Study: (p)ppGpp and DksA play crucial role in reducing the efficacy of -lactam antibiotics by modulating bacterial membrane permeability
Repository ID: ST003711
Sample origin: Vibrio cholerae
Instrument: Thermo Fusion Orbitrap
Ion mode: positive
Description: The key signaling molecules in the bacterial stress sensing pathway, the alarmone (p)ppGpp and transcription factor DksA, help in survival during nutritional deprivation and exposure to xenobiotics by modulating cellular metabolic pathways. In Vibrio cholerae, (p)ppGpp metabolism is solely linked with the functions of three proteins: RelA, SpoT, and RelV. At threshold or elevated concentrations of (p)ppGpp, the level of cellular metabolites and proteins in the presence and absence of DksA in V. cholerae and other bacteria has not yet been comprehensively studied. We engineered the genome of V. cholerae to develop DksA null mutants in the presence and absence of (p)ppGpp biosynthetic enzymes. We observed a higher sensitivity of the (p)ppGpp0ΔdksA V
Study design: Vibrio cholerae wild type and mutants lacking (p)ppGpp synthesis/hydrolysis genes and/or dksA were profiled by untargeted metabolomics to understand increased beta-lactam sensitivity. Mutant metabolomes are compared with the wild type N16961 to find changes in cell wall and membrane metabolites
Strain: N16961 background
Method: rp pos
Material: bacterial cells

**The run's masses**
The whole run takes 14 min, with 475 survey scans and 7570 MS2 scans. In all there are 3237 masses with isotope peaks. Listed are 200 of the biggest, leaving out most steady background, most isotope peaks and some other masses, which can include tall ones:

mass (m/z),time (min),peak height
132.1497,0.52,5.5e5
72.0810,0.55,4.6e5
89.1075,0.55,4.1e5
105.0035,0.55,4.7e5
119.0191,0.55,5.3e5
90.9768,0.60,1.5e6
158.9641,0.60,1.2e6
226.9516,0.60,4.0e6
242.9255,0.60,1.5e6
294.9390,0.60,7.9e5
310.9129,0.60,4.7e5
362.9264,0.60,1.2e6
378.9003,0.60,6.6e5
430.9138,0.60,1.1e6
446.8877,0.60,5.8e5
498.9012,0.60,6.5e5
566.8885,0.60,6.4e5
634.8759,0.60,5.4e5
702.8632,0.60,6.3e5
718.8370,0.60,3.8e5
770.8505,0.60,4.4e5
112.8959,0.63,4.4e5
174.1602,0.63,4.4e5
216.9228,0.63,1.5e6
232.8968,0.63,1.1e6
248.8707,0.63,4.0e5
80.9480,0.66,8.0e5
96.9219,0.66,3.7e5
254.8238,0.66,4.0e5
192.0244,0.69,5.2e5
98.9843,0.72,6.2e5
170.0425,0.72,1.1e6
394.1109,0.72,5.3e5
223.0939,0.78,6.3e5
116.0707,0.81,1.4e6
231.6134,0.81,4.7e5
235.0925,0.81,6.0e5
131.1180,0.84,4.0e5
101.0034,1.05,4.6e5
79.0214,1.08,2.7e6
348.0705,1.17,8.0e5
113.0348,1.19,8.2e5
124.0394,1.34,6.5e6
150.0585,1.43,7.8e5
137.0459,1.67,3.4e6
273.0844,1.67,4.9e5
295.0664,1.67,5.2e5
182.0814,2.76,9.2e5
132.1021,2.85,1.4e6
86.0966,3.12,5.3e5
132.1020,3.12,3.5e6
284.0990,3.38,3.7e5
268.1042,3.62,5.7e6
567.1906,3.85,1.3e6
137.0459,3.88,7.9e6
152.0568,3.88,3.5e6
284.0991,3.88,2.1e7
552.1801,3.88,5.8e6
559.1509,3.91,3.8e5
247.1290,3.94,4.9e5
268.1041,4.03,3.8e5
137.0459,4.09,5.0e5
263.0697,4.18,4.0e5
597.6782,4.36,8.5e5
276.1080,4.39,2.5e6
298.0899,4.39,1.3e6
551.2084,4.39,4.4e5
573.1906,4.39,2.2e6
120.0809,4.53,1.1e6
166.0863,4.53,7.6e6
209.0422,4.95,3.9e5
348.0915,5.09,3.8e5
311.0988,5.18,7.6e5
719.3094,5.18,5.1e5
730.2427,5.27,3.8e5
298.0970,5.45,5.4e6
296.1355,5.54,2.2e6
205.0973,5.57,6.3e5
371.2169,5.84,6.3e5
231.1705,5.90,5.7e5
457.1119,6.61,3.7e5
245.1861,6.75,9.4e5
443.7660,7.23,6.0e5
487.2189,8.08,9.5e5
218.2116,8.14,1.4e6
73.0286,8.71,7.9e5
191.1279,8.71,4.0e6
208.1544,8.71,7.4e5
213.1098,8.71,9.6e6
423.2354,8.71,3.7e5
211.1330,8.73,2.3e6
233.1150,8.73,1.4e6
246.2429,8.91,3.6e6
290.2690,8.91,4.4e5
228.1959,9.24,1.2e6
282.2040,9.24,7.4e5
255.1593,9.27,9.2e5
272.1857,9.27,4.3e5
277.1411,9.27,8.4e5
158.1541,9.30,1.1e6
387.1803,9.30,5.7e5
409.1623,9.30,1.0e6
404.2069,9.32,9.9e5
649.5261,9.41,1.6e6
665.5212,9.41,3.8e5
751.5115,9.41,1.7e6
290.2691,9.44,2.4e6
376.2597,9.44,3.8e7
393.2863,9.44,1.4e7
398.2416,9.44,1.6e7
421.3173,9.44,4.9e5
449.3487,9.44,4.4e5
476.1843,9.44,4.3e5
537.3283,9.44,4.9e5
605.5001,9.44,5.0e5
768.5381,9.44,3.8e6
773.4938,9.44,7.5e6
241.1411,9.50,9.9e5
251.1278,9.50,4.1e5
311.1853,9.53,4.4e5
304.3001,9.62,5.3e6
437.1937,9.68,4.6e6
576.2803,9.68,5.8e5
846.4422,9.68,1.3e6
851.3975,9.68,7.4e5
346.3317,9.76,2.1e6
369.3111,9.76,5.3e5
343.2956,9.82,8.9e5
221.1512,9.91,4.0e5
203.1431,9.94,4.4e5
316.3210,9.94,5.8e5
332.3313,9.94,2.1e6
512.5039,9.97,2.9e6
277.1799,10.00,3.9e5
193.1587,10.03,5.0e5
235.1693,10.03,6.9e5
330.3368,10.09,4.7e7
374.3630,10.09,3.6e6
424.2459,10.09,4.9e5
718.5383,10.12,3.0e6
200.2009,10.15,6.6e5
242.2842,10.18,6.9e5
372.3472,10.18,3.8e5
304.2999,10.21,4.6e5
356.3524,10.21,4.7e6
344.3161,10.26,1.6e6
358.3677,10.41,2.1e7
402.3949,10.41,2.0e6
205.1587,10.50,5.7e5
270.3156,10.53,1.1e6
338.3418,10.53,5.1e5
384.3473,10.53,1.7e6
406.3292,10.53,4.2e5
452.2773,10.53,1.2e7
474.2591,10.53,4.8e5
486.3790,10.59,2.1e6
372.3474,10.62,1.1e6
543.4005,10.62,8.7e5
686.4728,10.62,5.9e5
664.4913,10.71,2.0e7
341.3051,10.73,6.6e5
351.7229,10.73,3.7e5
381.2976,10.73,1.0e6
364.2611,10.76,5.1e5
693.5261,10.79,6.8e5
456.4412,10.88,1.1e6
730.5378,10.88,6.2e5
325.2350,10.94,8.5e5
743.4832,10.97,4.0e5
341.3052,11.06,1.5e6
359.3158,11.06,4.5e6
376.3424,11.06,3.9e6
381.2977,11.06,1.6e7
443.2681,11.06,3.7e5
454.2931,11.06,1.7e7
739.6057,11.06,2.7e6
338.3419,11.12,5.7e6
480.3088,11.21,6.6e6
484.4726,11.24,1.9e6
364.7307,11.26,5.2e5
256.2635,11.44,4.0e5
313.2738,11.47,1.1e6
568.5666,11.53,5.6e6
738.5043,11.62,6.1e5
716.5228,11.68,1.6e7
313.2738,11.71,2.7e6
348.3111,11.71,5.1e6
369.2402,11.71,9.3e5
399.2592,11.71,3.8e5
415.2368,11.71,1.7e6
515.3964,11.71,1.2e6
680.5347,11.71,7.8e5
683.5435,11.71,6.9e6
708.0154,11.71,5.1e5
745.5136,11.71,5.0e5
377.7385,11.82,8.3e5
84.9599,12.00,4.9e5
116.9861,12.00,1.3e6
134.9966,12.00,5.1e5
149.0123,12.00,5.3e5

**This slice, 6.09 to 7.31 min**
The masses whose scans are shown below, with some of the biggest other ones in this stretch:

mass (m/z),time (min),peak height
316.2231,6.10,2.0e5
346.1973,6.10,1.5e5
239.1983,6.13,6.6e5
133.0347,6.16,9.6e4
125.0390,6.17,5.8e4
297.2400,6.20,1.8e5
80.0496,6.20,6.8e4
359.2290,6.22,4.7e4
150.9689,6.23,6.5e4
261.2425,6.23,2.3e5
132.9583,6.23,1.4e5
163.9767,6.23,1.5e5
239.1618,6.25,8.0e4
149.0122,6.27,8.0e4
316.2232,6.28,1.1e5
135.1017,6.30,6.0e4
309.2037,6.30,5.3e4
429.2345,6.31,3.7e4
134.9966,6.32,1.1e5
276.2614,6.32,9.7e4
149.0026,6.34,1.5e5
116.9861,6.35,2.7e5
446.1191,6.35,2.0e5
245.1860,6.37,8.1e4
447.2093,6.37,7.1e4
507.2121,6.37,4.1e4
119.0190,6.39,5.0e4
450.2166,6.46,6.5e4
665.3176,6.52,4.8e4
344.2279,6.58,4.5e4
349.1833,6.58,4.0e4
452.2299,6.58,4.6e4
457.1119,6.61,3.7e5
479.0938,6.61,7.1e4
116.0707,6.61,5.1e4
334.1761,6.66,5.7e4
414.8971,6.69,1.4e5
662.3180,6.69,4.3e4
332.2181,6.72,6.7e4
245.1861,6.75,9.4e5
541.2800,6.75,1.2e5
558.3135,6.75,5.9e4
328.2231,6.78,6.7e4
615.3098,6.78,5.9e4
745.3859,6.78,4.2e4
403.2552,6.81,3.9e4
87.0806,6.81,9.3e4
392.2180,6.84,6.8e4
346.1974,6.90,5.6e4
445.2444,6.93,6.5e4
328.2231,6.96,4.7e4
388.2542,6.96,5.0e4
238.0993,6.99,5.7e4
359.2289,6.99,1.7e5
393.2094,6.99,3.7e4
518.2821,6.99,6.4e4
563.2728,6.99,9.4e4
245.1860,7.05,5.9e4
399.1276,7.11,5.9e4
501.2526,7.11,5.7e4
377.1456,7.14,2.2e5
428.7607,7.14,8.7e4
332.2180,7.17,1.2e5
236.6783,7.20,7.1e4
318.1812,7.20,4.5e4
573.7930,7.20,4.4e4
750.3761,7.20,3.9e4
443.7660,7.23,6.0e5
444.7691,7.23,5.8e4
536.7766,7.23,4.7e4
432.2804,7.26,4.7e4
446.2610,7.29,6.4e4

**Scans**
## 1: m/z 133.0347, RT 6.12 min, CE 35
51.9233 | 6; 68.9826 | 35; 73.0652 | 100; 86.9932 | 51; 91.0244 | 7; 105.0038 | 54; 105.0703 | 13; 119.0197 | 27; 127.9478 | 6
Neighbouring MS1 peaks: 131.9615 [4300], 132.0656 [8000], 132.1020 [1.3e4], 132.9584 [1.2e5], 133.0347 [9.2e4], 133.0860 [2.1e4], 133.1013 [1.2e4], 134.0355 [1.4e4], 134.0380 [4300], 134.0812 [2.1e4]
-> Reads as magnesium adduct ion (MgC3H9O4+). (p = 0.97) The spectrum may be mixed.

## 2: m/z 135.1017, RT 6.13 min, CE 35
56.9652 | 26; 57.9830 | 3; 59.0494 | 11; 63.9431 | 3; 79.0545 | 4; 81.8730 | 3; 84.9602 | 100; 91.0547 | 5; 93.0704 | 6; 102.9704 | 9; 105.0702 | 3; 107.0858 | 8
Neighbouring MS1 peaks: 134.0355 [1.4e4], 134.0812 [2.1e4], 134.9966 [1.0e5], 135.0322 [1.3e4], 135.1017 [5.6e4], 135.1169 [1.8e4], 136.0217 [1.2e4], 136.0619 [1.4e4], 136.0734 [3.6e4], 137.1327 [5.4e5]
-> Best ion formula, uncertain: C6H15O3+. Some main peaks are unassigned, so the spectrum may be mixed. The spectrum may be mixed.

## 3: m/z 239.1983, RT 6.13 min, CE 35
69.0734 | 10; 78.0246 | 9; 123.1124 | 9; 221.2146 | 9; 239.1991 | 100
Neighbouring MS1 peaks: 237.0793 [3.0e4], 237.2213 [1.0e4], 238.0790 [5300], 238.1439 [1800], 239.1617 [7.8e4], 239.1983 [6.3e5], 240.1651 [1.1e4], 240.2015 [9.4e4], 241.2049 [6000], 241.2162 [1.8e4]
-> Best ion formula, uncertain: C13H28NaO2+. Another ion of the same compound would help confirm this.

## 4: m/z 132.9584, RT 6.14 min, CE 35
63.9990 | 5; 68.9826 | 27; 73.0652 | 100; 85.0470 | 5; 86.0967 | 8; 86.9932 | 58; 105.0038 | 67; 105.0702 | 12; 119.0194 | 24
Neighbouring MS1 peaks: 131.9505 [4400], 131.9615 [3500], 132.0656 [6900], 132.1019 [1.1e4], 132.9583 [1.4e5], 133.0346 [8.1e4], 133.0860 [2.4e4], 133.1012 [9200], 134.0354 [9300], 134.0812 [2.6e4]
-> No confident formula. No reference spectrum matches.

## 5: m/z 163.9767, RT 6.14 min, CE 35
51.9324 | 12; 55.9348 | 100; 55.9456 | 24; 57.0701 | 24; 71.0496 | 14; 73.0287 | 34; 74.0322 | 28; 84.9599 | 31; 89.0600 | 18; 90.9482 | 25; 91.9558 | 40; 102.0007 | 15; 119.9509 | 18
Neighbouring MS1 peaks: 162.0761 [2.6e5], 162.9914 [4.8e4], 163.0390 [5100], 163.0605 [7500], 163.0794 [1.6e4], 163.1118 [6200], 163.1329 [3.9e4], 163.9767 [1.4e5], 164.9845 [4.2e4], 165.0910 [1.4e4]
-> Reads as inorganic or metal-containing ion. (p = 0.80)

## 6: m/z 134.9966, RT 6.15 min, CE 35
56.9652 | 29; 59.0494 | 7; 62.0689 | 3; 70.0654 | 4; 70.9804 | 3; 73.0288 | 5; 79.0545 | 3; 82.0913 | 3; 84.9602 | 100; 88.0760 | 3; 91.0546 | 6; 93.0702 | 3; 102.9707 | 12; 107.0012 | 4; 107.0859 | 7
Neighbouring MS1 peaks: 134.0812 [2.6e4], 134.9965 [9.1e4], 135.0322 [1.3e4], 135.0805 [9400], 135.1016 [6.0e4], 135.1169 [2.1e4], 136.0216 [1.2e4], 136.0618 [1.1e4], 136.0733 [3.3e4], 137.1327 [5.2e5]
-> Reads as calcium adduct ion (CaC2H7O4+). (p = 0.78) The spectrum may be mixed.

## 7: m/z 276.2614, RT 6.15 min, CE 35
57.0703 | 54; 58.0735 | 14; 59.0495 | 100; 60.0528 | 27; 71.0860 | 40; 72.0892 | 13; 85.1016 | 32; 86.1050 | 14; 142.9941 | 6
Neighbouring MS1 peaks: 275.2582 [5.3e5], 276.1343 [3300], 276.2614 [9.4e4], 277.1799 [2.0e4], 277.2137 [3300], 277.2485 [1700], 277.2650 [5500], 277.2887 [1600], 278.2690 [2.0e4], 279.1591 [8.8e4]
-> C16H35O3+; most likely C16H34O3 as [M+H]+. No structure assigned. What was isolated is the M+1 isotope of that ion. (p = 0.92)

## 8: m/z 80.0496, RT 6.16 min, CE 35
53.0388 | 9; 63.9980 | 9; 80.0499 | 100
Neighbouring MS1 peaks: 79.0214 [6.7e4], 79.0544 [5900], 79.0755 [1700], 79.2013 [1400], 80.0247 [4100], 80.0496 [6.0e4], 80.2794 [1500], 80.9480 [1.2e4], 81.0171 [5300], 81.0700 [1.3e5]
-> Best ion formula, uncertain: C5H6N+. (p = 0.87).
Peak assignments:
  80.0499: C5H6N+ precursor
  53.0388: C4H5+ (loss of HCN)

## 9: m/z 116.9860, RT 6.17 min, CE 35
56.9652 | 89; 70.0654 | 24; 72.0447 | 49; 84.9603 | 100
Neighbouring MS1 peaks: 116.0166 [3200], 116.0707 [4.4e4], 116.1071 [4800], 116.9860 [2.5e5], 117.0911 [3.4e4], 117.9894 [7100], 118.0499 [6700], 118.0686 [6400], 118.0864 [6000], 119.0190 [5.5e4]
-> Reads as inorganic or metal-containing ion. A better scan would help confirm this. (p = 0.78)

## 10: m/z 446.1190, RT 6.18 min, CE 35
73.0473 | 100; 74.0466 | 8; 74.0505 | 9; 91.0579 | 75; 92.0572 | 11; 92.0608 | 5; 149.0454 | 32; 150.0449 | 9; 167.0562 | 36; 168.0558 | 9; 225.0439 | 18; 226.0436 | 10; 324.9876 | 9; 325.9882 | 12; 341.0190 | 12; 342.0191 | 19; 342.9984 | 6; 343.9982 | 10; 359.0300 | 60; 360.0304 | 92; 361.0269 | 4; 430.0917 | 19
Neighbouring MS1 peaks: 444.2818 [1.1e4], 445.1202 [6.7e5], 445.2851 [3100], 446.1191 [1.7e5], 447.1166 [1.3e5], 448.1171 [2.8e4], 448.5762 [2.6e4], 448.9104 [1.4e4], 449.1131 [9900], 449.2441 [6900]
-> Reads as siloxane background ion. (p = 0.95)

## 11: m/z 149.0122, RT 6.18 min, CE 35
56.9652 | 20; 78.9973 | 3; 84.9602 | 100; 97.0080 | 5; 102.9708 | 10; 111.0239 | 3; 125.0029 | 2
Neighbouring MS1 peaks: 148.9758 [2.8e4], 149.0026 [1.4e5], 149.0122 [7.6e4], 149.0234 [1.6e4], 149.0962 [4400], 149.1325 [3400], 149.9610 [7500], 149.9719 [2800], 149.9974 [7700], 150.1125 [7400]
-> Reads as calcium adduct ion (CaC3H9O4+). (p = 0.96) The spectrum may be mixed.

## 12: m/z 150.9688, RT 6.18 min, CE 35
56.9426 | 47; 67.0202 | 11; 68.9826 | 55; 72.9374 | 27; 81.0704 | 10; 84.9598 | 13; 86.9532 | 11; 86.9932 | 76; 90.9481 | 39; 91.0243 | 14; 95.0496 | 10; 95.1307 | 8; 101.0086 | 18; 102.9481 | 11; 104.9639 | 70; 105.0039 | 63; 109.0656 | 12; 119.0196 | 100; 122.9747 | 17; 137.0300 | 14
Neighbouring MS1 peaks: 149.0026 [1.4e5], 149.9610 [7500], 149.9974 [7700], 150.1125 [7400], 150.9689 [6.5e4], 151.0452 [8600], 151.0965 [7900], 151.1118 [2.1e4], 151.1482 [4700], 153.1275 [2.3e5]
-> Reads as iron adduct ion (FeC2H7O4+). (p = 0.97)

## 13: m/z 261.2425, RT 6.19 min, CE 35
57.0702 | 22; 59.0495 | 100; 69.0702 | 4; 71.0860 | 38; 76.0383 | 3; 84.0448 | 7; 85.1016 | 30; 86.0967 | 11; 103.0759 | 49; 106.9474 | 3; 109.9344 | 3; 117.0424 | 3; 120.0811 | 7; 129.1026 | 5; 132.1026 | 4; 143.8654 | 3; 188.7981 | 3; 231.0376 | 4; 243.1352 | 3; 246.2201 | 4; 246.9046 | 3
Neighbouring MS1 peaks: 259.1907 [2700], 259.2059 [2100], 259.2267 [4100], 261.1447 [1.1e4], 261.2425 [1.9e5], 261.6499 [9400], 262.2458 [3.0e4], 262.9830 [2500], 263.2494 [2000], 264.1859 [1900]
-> Fragments with one fitting formula: 103.0759 C5H11O2+, 85.1016 C6H13+, 71.0860 C5H11+, 59.0495 C3H7O+, 57.0702 C4H9+. No confident formula. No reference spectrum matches.

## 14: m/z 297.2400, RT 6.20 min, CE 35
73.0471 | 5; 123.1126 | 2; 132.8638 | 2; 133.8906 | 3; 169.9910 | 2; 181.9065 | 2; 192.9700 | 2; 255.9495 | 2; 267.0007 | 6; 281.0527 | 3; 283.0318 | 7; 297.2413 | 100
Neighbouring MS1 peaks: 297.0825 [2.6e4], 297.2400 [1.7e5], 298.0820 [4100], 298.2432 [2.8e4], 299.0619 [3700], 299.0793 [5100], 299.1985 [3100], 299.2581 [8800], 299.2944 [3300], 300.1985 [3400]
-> The ion is C16H34NaO3+. Another ion of the same compound would help confirm this.

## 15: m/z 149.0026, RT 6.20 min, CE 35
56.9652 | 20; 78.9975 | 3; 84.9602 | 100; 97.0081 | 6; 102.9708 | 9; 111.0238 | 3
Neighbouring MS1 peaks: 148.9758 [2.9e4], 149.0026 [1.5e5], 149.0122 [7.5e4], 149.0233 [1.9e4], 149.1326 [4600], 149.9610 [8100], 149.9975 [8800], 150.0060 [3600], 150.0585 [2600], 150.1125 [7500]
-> Reads as calcium adduct ion (CaC5H5N2O+). (p = 0.70)

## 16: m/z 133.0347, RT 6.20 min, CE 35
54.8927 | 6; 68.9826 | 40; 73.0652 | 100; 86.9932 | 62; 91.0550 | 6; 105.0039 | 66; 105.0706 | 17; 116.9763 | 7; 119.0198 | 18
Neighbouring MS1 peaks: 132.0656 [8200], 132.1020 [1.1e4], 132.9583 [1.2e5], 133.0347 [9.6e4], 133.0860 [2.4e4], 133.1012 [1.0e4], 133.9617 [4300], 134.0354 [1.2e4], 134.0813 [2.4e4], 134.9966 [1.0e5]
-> Reads as magnesium adduct ion (MgC3H9O4+). (p = 0.97) The spectrum may be mixed.

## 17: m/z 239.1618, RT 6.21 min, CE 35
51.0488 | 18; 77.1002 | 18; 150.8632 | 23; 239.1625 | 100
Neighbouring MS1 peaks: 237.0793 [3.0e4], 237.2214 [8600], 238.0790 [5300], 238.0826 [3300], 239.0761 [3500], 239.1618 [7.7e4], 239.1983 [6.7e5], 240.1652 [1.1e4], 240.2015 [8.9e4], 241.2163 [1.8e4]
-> Reads as siloxane background ion. A better scan would help confirm this. (p = 0.93) The spectrum may be mixed.

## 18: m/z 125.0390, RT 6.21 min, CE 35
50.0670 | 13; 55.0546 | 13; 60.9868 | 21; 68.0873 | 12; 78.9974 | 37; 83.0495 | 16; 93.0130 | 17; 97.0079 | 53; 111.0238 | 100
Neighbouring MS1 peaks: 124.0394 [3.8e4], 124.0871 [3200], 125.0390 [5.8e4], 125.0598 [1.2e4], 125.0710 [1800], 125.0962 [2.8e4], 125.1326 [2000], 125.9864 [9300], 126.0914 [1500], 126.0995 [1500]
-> Reads as aluminium adduct ion (AlC2H10O4+). (p = 0.86)

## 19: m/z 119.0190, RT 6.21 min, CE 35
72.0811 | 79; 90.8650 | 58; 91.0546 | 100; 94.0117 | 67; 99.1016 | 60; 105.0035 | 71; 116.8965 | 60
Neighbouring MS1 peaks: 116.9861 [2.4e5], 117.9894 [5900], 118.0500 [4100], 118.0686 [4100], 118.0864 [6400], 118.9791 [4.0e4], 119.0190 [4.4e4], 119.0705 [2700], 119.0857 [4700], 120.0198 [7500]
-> Reads as magnesium adduct ion (MgC2H7O4+). A better scan would help confirm this. (p = 0.73) The spectrum may be mixed.

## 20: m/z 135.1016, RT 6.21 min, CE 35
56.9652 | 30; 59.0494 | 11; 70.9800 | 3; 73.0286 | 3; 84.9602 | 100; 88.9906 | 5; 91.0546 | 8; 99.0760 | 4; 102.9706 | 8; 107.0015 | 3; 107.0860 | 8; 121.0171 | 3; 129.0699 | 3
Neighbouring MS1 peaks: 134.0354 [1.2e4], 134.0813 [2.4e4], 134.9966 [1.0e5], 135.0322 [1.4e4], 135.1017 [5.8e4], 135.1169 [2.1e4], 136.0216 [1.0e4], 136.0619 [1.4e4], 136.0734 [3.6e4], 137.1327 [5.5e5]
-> Best ion formula, uncertain: C6H15O3+. Some main peaks are unassigned, so the spectrum may be mixed. The spectrum may be mixed.

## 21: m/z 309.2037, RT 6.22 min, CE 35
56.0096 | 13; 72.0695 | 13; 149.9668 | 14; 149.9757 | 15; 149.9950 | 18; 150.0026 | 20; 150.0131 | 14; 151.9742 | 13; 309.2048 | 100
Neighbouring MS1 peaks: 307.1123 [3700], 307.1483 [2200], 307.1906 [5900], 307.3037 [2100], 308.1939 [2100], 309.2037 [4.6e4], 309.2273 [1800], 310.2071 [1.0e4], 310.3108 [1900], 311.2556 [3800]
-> The ion is C16H30NaO4+. Another ion of the same compound would help confirm this.

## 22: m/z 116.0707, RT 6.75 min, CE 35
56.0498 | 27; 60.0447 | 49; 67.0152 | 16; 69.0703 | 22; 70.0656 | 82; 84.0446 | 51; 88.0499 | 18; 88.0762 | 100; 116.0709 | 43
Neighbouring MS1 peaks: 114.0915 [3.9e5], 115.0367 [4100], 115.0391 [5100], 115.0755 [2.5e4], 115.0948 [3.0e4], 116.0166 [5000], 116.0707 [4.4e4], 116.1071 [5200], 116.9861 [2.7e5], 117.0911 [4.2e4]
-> The ion is C5H10NO2+. (p = 0.99).
Peak assignments:
  116.0709: C5H10NO2+ precursor
  88.0762: C4H10NO+ (loss of CO)
  84.0446: C4H6NO+ (loss of CH4O)
  70.0656: C4H8N+ (loss of CH2O2)
  60.0447: C2H6NO+ (loss of C3H4O)
  56.0498: C3H6N+ (loss of C2H4O2)

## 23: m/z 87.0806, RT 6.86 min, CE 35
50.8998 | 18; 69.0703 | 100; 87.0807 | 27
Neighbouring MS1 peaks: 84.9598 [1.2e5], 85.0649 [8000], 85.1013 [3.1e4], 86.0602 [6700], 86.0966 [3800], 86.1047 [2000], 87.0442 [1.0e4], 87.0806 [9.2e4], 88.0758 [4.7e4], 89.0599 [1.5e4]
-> The ion is C5H11O+. (p = 1.00).
Ranked candidates for C5H10O [M+H]+:
  Cyclopentanol, OC1CCCC1 0.06
  2-methyl-3-buten-2-ol, C=CC(C)(C)O 0.04
  something else 0.90
Peak assignments:
  87.0807: C5H11O+ precursor
  69.0703: C5H9+ (loss of H2O)

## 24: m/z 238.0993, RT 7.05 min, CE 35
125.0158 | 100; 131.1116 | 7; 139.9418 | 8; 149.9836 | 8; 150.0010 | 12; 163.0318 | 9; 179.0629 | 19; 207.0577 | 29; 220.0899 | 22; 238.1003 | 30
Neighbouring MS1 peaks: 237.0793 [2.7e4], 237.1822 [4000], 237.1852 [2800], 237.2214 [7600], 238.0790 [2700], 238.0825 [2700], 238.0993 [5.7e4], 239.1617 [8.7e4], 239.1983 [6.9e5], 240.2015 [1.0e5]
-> Best structure, with high confidence: Ketamine, CNC1(c2ccccc2Cl)CCCCC1=O (C13H16ClNO, [M+H]+). (p = 0.92). Class: Benzene and substituted derivatives.
Ranked candidates for C13H16ClNO [M+H]+:
  Ketamine, CNC1(c2ccccc2Cl)CCCCC1=O 0.92
  something else 0.08
Peak assignments:
  238.1003: C13H17ClNO+ precursor
  220.0899: C13H15ClN+ (loss of H2O)
  207.0577: C12H12ClO+ (loss of CH5N)
  179.0629: C11H12Cl+ (loss of C2H5NO)
  163.0318: C10H8Cl+ (loss of C3H9NO)
  125.0158: C7H6Cl+ chlorobenzyl

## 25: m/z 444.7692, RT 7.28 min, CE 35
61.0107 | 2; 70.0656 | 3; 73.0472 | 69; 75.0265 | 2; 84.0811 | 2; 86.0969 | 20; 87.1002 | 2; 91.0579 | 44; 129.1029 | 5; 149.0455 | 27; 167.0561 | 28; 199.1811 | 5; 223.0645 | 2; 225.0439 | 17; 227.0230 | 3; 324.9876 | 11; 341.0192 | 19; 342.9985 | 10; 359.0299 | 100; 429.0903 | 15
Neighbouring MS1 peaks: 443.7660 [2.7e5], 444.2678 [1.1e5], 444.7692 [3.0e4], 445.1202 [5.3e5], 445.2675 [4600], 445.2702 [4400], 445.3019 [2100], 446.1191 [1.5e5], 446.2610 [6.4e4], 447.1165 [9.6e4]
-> Reads as siloxane background ion. (p = 0.95) The spectrum may be mixed.

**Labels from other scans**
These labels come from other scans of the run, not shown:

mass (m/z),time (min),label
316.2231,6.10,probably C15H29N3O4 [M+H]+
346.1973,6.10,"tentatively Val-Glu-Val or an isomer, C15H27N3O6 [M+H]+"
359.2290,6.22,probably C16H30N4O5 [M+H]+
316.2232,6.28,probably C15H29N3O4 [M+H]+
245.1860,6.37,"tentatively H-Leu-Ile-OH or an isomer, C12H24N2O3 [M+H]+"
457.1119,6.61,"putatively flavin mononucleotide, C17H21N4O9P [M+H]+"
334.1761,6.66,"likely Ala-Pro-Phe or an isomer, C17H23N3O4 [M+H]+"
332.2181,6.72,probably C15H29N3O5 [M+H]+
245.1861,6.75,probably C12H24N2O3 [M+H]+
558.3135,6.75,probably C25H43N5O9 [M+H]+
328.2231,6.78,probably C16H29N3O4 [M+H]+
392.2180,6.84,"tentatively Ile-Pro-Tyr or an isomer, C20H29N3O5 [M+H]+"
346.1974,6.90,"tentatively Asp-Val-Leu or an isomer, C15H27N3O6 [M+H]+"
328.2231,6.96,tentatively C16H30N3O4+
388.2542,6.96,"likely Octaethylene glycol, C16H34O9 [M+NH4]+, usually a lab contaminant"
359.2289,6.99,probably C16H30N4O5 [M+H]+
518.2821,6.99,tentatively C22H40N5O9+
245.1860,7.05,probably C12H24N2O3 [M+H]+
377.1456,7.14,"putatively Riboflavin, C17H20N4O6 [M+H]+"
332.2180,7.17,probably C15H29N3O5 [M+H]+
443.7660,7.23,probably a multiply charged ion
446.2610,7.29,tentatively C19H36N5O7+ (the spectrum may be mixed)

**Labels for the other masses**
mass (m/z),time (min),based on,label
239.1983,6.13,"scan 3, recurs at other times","tentatively C13H28NaO2+ (perhaps background, or a peak's tail)"
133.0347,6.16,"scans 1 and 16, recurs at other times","probably a magnesium adduct ion (perhaps background, or a peak's tail)"
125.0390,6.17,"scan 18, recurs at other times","probably an aluminium adduct ion (perhaps background, or a peak's tail)"
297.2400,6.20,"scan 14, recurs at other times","probably C16H34NaO3+ (perhaps background, or a peak's tail)"
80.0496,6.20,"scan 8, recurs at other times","tentatively C5H6N+ (perhaps background, or a peak's tail)"
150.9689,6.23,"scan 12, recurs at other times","probably an iron adduct ion (perhaps background, or a peak's tail)"
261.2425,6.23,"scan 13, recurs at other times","not assigned (perhaps background, or a peak's tail)"
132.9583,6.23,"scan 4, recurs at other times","not assigned (perhaps background, or a peak's tail)"
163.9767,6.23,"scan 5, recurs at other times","probably an inorganic or metal-containing ion (perhaps background, or a peak's tail)"
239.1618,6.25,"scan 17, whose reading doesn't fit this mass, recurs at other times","not assigned (perhaps background, or a peak's tail)"
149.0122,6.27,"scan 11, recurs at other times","probably a calcium adduct ion (perhaps background, or a peak's tail)"
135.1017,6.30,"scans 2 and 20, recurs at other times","tentatively C6H15O3+ (the spectrum may be mixed) (perhaps background, or a peak's tail)"
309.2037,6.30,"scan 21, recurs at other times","probably C16H30NaO4+ (perhaps background, or a peak's tail)"
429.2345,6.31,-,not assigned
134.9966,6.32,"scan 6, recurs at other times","probably a calcium adduct ion (perhaps background, or a peak's tail)"
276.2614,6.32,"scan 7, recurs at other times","perhaps an isotope peak of C16H35O3+ (perhaps background, or a peak's tail)"
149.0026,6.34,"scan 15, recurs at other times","probably a calcium adduct ion (perhaps background, or a peak's tail)"
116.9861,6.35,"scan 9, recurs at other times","probably an inorganic or metal-containing ion (perhaps background, or a peak's tail)"
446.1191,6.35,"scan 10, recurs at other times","probably a siloxane background ion (perhaps background, or a peak's tail)"
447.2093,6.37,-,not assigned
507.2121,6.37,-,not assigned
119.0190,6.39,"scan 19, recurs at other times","probably a magnesium adduct ion (perhaps background, or a peak's tail)"
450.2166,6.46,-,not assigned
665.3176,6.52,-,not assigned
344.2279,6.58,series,"probably a PEG-type polymer or detergent, one of a series 44.026 Da apart in neutral mass"
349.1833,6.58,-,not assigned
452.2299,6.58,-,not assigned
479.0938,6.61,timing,probably [M+Na]+ of the molecule that gives 457.1119 (putatively flavin mononucleotide)
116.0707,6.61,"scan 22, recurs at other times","C5H10NO2+ (perhaps background, or a peak's tail)"
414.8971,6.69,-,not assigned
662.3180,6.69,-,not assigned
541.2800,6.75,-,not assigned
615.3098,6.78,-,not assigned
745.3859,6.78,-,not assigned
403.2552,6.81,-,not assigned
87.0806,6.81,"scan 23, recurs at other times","C5H11O+ (perhaps background, or a peak's tail)"
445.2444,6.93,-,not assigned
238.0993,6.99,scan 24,"Ketamine, C13H16ClNO [M+H]+"
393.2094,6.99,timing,"probably [M+Na]+ of the molecule that gives 388.2542 (likely Octaethylene glycol), usually a lab contaminant"
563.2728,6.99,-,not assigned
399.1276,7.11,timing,probably [M+Na]+ of the molecule that gives 377.1456 (putatively Riboflavin)
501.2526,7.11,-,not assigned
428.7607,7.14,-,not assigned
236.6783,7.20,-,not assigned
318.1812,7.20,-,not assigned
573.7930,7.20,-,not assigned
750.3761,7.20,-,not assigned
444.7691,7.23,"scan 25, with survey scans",probably an isotope peak of 443.7660
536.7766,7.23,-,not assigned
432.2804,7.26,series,"probably a PEG-type polymer or detergent, one of a series 44.026 Da apart in neutral mass"

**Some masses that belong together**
- At 6.61 min, 2 masses probably come from one molecule, putatively flavin mononucleotide (C17H21N4O9P): 457.1119 [M+H]+ and 479.0938 [M+Na]+.
- At 6.96 min, 2 masses probably come from one molecule, likely Octaethylene glycol (C16H34O9), usually a lab contaminant: 388.2542 [M+NH4]+ and 393.2094 [M+Na]+.
- At 7.14 min, 2 masses probably come from one molecule, putatively Riboflavin (C17H20N4O6): 377.1456 [M+H]+ and 399.1276 [M+Na]+.